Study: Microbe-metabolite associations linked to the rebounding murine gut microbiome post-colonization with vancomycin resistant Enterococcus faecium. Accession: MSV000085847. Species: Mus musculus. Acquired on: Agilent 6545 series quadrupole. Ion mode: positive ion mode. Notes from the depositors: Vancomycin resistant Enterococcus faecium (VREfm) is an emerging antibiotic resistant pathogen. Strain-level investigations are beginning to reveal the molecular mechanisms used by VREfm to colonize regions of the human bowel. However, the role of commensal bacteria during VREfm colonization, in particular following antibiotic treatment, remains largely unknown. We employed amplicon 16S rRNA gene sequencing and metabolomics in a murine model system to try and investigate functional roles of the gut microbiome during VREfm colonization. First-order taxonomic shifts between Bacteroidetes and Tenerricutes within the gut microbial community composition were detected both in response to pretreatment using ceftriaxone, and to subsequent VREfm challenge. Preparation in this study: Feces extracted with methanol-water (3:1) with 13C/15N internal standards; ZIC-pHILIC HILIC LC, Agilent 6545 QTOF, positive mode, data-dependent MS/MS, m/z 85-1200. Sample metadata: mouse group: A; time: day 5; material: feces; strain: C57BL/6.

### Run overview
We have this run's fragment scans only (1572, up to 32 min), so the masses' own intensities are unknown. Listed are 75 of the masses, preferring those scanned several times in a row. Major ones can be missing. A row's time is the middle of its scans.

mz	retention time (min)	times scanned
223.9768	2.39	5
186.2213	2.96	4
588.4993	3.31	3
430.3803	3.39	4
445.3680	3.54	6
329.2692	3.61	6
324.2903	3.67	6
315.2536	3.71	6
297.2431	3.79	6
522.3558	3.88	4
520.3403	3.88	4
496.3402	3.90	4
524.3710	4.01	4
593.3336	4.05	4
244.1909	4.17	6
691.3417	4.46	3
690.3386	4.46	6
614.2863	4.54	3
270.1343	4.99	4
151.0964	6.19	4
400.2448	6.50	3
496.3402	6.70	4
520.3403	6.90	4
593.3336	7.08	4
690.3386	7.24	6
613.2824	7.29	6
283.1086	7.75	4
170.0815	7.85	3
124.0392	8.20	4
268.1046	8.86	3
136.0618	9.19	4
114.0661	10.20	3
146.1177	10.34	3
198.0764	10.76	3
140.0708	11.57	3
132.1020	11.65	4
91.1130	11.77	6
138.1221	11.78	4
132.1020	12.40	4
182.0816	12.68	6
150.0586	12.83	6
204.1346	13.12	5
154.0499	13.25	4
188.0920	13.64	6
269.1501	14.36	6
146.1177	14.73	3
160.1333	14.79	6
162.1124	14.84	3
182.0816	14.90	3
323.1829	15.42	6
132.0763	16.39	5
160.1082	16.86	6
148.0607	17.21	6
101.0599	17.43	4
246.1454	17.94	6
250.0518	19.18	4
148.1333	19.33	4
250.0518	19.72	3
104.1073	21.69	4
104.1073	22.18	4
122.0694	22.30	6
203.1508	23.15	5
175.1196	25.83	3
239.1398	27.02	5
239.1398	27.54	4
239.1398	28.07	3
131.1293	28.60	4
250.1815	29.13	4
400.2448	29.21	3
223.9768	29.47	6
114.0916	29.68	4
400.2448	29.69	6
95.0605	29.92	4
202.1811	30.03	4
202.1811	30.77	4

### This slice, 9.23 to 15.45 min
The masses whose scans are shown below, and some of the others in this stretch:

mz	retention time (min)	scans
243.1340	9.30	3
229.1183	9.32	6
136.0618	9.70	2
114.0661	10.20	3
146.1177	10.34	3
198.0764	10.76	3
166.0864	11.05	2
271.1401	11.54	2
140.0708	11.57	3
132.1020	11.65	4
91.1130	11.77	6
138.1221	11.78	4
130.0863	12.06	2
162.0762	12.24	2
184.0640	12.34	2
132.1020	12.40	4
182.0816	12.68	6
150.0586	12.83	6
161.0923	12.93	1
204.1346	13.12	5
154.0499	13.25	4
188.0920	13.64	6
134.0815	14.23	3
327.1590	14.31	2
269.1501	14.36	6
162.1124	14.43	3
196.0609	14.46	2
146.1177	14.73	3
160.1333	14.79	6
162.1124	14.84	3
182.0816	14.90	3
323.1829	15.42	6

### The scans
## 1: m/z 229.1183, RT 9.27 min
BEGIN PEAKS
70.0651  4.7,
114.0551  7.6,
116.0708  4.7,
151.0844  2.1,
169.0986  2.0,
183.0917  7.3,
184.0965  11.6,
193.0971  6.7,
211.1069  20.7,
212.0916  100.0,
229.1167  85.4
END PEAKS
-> Likely formula C10H16N2O4 ([M+H]+, ion C10H17N2O4+). Confidence 0.83. Class: Carboxylic acids and derivatives.
Peak assignments: 229.1167 = C10H17N2O4+ (precursor); 212.0916 = C10H14NO4+ (NH3 lost); 211.1069 = C10H15N2O3+ (H2O lost); 193.0971 = C10H13N2O2+ (2 H2O lost); 184.0965 = C9H14NO3+ (CH3NO lost); 116.0708 = C5H10NO2+ (C5H7NO2 lost); 114.0551 = C5H8NO2+ (C5H9NO2 lost); 70.0651 = C4H8N+ (C6H9NO4 lost)
Candidates for C10H16N2O4 [M+H]+, with the chance of each: NC(=O)CCCC(=O)N1CCCC1C(=O)O (in silico) 13%; CC(CC(N)=O)C(=O)N1CCCC1C(=O)O 3%; none of these 84%

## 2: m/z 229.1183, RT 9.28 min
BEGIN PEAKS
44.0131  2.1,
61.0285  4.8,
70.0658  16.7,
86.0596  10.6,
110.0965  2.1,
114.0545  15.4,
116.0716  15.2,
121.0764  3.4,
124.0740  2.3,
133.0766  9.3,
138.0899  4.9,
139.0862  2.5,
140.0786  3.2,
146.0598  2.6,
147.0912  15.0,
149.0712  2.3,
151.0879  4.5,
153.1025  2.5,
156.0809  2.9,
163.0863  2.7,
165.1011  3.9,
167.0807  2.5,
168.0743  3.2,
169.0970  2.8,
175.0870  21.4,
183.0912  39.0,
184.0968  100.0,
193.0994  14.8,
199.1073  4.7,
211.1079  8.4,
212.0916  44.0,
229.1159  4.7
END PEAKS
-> Likely formula C10H16N2O4 ([M+H]+, ion C10H17N2O4+). Confidence 0.98.
Peak assignments: 229.1159 = C10H17N2O4+ (precursor); 212.0916 = C10H14NO4+ (NH3 lost); 211.1079 = C10H15N2O3+ (H2O lost); 199.1073 = C9H15N2O3+ (CH2O lost); 184.0968 = C9H14NO3+ (CH3NO lost); 175.0870 = C10H11N2O+ (3 H2O lost); 147.0912 = C9H11N2+; 133.0766 = C8H9N2+; 114.0545 = C5H8NO2+ (C5H9NO2 lost); 86.0596 = C4H8NO+ (C6H9NO3 lost); 70.0658 = C4H8N+ (C6H9NO4 lost); 61.0285 = C2H5O2+ (C8H12N2O2 lost)
Candidates for C10H16N2O4 [M+H]+, with the chance of each: NC(=O)CCCC(=O)N1CCCC1C(=O)O (in silico) 19%; CC(CC(N)=O)C(=O)N1CCCC1C(=O)O 7%; none of these 74%

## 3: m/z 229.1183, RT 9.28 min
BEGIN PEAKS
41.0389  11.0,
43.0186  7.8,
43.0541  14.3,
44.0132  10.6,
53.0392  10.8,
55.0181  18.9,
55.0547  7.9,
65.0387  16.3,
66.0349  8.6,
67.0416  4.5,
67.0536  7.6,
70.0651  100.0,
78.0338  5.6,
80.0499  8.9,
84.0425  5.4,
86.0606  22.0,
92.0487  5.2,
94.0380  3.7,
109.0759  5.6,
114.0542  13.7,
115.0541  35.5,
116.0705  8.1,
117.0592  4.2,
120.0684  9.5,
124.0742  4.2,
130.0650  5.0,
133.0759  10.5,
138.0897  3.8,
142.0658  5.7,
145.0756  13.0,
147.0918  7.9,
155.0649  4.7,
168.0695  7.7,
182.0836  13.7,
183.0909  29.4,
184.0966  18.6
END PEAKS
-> Likely formula C10H16N2O4 ([M+H]+, ion C10H17N2O4+). Confidence 0.95. Class: Carboxylic acids and derivatives.
Peak assignments: 184.0966 = C9H14NO3+ (CH3NO lost); 147.0918 = C9H11N2+; 145.0756 = C9H9N2+; 133.0759 = C8H9N2+; 130.0650 = C9H8N+; 116.0705 = C5H10NO2+ (C5H7NO2 lost); 115.0541 = C9H7+; 114.0542 = C5H8NO2+ (C5H9NO2 lost); 109.0759 = C6H9N2+ (C4H8O4 lost); 92.0487 = C6H6N+ (C4H11NO4 lost); 86.0606 = C4H8NO+ (C6H9NO3 lost); 80.0499 = C5H6N+ (C5H11NO4 lost); 78.0338 = C5H4N+ (C5H13NO4 lost); 70.0651 = C4H8N+ (C6H9NO4 lost); 67.0536 = C5H7+ (C5H10N2O4 lost); 65.0387 = C5H5+ (C5H12N2O4 lost); 55.0547 = C4H7+ (C6H10N2O4 lost); 55.0181 = C3H3O+ (C7H14N2O3 lost); 53.0392 = C4H5+ (C6H12N2O4 lost); 44.0132 = CH2NO+ (C9H15NO3 lost); 43.0541 = C3H7+ (C7H10N2O4 lost); 43.0186 = C2H3O+ (C8H14N2O3 lost); 41.0389 = C3H5+ (C7H12N2O4 lost)
Candidates for C10H16N2O4 [M+H]+, with the chance of each: NC(=O)CCCC(=O)N1CCCC1C(=O)O (in silico) 17%; none of these 83%

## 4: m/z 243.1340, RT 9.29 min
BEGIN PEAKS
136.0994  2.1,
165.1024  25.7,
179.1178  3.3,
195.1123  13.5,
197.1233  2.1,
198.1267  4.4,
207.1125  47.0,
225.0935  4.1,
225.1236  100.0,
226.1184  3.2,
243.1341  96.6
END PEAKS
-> Likely formula C11H18N2O4 ([M+H]+, ion C11H19N2O4+). Confidence 0.95.
Peak assignments: 243.1341 = C11H19N2O4+ (precursor); 225.1236 = C11H17N2O3+ (H2O lost); 207.1125 = C11H15N2O2+ (2 H2O lost); 195.1123 = C10H15N2O2+ (CH4O2 lost); 165.1024 = C9H13N2O+ (C2H6O3 lost)
Candidates for C11H18N2O4 [M+H]+, with the chance of each: Cc1nc(C)c(C(O)C(O)C(O)CO)nc1C (in silico) 17%; Cc1c(CO)c(CO)c(CO)c(N)c1NCO 4%; none of these 79%

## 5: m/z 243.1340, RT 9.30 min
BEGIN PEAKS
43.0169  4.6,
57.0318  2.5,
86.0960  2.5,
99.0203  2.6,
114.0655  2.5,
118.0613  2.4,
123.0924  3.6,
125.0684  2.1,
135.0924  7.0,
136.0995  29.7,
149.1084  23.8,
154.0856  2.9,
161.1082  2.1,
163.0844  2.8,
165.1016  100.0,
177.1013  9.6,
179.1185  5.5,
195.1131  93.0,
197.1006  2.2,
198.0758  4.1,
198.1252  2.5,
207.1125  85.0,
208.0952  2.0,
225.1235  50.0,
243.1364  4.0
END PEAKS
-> Likely formula C11H18N2O4 ([M+H]+, ion C11H19N2O4+). Confidence 0.96.
Peak assignments: 225.1235 = C11H17N2O3+ (H2O lost); 207.1125 = C11H15N2O2+ (2 H2O lost); 198.0758 = C9H12NO4+ (C2H7N lost); 195.1131 = C10H15N2O2+ (CH4O2 lost); 177.1013 = C10H13N2O+; 165.1016 = C9H13N2O+ (C2H6O3 lost); 136.0995 = C8H12N2+•; 43.0169 = C2H3O+
Candidates for C11H18N2O4 [M+H]+, with the chance of each: Cc1nc(C)c(C(O)C(O)C(O)CO)nc1C (in silico) 17%; Cc1c(CO)c(CO)c(CO)c(N)c1NCO 4%; none of these 79%

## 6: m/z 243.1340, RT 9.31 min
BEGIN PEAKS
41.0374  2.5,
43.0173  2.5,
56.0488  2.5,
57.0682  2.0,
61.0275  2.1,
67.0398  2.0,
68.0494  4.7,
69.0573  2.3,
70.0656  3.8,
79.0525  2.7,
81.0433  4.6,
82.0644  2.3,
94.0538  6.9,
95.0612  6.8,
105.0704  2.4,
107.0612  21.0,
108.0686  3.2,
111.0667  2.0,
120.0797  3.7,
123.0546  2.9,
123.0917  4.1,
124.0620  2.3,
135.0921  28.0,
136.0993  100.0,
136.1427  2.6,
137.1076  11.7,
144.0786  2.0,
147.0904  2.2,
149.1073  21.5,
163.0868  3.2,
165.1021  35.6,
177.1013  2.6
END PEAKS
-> Likely formula C11H18N2O4 ([M+H]+, ion C11H19N2O4+). Confidence 0.91.
Peak assignments: 165.1021 = C9H13N2O+ (C2H6O3 lost); 149.1073 = C9H13N2+ (C2H6O4 lost); 137.1076 = C8H13N2+ (C3H6O4 lost); 136.0993 = C8H12N2+•; 135.0921 = C8H11N2+ (C3H8O4 lost); 123.0917 = C7H11N2+ (C4H8O4 lost); 68.0494 = C4H6N+ (C7H13NO4 lost)
Candidates for C11H18N2O4 [M+H]+, with the chance of each: OCC(O)C(O)C(O)c1cn2c(n1)CCCC2 (in silico) 19%; CCCc1cn2c(n1)C(O)C(O)C(O)C2CO 5%; none of these 76%

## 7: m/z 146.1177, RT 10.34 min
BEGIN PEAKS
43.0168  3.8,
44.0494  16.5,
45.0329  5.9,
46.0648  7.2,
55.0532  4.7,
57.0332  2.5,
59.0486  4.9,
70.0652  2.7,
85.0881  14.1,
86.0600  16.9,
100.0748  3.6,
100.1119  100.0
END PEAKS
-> Composition C7H16NO2+; not identified further. Confidence 1.00. Class: Carboxylic acids and derivatives.
Peak assignments: 100.1119 = C6H14N+ (CH2O2 lost); 86.0600 = C4H8NO+ (C3H8O lost); 59.0486 = C3H7O+ (C4H9NO lost); 55.0532 = C4H7+ (C3H9NO2 lost); 46.0648 = C2H8N+ (C5H8O2 lost); 45.0329 = C2H5O+ (C5H11NO lost); 44.0494 = C2H6N+ (C5H10O2 lost)

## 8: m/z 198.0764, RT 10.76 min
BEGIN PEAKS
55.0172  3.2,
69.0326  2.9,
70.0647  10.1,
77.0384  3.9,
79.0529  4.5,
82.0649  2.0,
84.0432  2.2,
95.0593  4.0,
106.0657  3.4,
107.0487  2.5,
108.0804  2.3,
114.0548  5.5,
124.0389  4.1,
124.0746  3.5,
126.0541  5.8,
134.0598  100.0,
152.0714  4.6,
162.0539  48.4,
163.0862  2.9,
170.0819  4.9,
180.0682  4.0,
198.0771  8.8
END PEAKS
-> Composition C9H12NO4+; not identified further. Confidence 0.99.
Peak assignments: 198.0771 = C9H12NO4+ (precursor); 162.0539 = C9H8NO2+ (2 H2O lost); 134.0598 = C8H8NO+ (CH2O2 + H2O lost); 126.0541 = C6H8NO2+ (C3H4O2 lost); 124.0389 = C6H6NO2+ (C3H6O2 lost); 114.0548 = C5H8NO2+ (C4H4O2 lost); 70.0647 = C4H8N+ (C5H4O4 lost)

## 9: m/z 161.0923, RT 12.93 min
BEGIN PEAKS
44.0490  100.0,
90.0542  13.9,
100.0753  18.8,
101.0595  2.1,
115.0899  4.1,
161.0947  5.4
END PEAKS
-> [M+H]+ of C6H12N2O3; a weak lead is alanyl-L-alanine, CC(N)C(=O)NC(C)C(=O)O or something close to it. Confidence 0.58.
Peak assignments: 100.0753 = C5H10NO+ (CH3NO2 lost); 90.0542 = C3H8NO2+ (C3H5NO lost); 44.0490 = C2H6N+ (C4H7NO3 lost)

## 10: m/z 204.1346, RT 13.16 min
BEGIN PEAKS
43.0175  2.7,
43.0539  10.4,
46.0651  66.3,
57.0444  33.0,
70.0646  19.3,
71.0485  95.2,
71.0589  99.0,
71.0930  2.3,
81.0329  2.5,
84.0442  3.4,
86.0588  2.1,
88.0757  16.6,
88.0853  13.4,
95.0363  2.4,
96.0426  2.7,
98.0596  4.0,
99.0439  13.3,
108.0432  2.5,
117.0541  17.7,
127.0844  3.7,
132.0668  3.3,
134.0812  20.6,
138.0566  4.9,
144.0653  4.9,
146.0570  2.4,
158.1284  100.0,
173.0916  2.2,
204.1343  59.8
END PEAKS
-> Likely formula C8H17N3O3 ([M+H]+, ion C8H18N3O3+). Confidence 0.99.
Peak assignments: 204.1343 = C8H18N3O3+ (precursor); 158.1284 = C7H16N3O+ (CH2O2 lost); 144.0653 = C6H10NO3+ (C2H8N2 lost); 134.0812 = C5H12NO3+ (C3H6N2 lost); 117.0541 = C5H9O3+ (C3H9N3 lost); 99.0439 = C5H7O2+ (C3H11N3O lost); 88.0757 = C4H10NO+ (C4H8N2O2 lost); 71.0485 = C4H7O+ (C4H11N3O2 lost); 70.0646 = C4H8N+ (C4H10N2O3 lost); 57.0444 = C2H5N2+ (C6H13NO3 lost); 46.0651 = C2H8N+ (C6H10N2O3 lost); 43.0539 = C3H7+ (C5H11N3O3 lost)

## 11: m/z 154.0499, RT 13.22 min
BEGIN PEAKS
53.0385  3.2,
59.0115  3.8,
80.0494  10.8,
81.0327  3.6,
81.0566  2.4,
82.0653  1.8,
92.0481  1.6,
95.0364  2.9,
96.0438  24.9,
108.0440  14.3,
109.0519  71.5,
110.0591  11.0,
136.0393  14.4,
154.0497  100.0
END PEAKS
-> Composition C7H8NO3+; not identified further. Confidence 1.00.
Peak assignments: 154.0497 = C7H8NO3+ (precursor); 136.0393 = C7H6NO2+ (H2O lost); 110.0591 = C6H8NO+ (CO2 lost); 109.0519 = C6H7NO+•; 108.0440 = C6H6NO+ (CH2O2 lost); 96.0438 = C5H6NO+ (C2H2O2 lost); 81.0327 = C5H5O+ (C2H3NO2 lost); 80.0494 = C5H6N+ (C2H2O3 lost); 53.0385 = C4H5+ (C3H3NO3 lost)
Candidates, with the chance of each: 2-(3-hydroxypyridin-1-ium-1-yl)acetic acid, O=C(O)C[n+]1cccc(O)c1 as [M]+ 7%; 2-(4-oxo-1-pyridinyl)acetic acid, O=C(O)Cn1ccc(=O)cc1 as [M+H]+ 3%; none of these 90%

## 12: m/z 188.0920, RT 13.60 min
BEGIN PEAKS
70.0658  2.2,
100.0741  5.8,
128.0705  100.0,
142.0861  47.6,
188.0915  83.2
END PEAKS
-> Likely formula C8H13NO4 ([M+H]+, ion C8H14NO4+). Confidence 0.99. Class: Carboxylic acids and derivatives.
Peak assignments: 188.0915 = C8H14NO4+ (precursor); 142.0861 = C7H12NO2+ (CH2O2 lost); 128.0705 = C6H10NO2+ (C2H4O2 lost)
Candidates for C8H13NO4 [M+H]+, with the chance of each: 1-(2-carboxyethyl)pyrrolidine-2-carboxylic acid, O=C(O)CCN1CCCC1C(=O)O 46%; none of these 54%

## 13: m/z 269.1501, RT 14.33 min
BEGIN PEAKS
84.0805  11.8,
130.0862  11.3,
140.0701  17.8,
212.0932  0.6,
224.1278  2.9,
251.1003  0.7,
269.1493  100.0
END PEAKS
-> Likely formula C13H20N2O4 ([M+H]+, ion C13H21N2O4+). Confidence 0.93. Class: Carboxylic acids and derivatives.
Peak assignments: 269.1493 = C13H21N2O4+ (precursor); 224.1278 = C12H18NO3+ (CH3NO lost); 140.0701 = C7H10NO2+ (C6H11NO2 lost); 130.0862 = C6H12NO2+ (C7H9NO2 lost); 84.0805 = C5H10N+ (C8H11NO4 lost)

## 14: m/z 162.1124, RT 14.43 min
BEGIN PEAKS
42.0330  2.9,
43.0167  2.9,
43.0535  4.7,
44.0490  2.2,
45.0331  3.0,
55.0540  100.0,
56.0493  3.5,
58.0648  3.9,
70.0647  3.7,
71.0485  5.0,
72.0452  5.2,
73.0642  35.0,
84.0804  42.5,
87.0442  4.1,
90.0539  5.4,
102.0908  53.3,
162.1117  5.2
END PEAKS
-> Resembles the [M+H]+ spectrum of beta-Homovaline (CC(C)C(N)CC(=O)O, m/z 132.1019); the precursor differs by +CH2O. So [M+H]+ of C7H15NO3. Treat the relationship as a lead only.
Peak assignments: 162.1117 = C7H16NO3+ (precursor); 102.0908 = C5H12NO+ (C2H4O2 lost); 73.0642 = C4H9O+ (C3H7NO2 lost); 72.0452 = C3H6NO+ (C4H10O2 lost); 71.0485 = C4H7O+ (C3H9NO2 lost); 58.0648 = C3H8N+ (C4H8O3 lost); 56.0493 = C3H6N+ (C4H10O3 lost); 55.0540 = C4H7+ (C3H9NO3 lost); 45.0331 = C2H5O+ (C5H11NO2 lost); 44.0490 = C2H6N+ (C5H10O3 lost); 43.0535 = C3H7+ (C4H9NO3 lost); 42.0330 = C2H4N+ (C5H12O3 lost)

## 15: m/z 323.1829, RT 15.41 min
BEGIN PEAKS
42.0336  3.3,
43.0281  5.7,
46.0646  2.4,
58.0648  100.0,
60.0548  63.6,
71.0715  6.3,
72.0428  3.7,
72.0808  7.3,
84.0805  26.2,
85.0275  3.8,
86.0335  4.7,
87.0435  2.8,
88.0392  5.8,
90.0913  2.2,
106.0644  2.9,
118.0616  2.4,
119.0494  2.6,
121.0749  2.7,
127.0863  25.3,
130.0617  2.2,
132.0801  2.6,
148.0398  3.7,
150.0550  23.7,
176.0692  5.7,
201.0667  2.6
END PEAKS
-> Fragments with one fitting formula: 127.0863 C6H11N2O+, 88.0392 C3H6NO2+, 84.0805 C5H10N+, 72.0808 C4H10N+, 58.0648 C3H8N+. No confident formula. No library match.

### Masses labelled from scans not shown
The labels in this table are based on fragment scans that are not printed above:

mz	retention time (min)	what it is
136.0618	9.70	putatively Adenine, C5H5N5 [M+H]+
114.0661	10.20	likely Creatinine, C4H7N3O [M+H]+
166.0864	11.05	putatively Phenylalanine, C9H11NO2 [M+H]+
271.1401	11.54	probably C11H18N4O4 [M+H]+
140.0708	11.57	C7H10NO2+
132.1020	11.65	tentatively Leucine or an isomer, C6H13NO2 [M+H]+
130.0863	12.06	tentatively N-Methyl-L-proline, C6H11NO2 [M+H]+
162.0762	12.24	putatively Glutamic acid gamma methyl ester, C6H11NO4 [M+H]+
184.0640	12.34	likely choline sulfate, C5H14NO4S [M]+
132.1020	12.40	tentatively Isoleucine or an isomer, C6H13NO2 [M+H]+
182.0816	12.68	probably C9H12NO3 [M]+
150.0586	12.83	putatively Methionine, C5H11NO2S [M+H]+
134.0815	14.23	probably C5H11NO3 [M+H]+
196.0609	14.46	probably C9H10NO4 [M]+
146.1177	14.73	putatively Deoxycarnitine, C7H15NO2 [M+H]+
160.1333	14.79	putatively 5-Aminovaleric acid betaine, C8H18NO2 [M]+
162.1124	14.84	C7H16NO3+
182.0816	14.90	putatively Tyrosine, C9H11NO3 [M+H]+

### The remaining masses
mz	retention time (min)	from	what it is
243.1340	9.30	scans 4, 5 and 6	probably C11H18N2O4 [M+H]+
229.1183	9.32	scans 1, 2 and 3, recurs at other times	probably C10H16N2O4 [M+H]+ (perhaps background, or a peak's tail)
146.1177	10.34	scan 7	C7H16NO2+
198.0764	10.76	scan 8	C9H12NO4+
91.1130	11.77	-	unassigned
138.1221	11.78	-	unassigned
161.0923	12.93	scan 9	tentatively alanyl-L-alanine or an isomer, C6H12N2O3 [M+H]+
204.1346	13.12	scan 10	probably C8H17N3O3 [M+H]+
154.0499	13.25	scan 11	C7H8NO3+
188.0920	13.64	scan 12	probably C8H13NO4 [M+H]+
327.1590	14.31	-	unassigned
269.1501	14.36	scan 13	probably C13H20N2O4 [M+H]+
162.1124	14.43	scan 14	probably C7H15NO3 [M+H]+
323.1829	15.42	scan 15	unassigned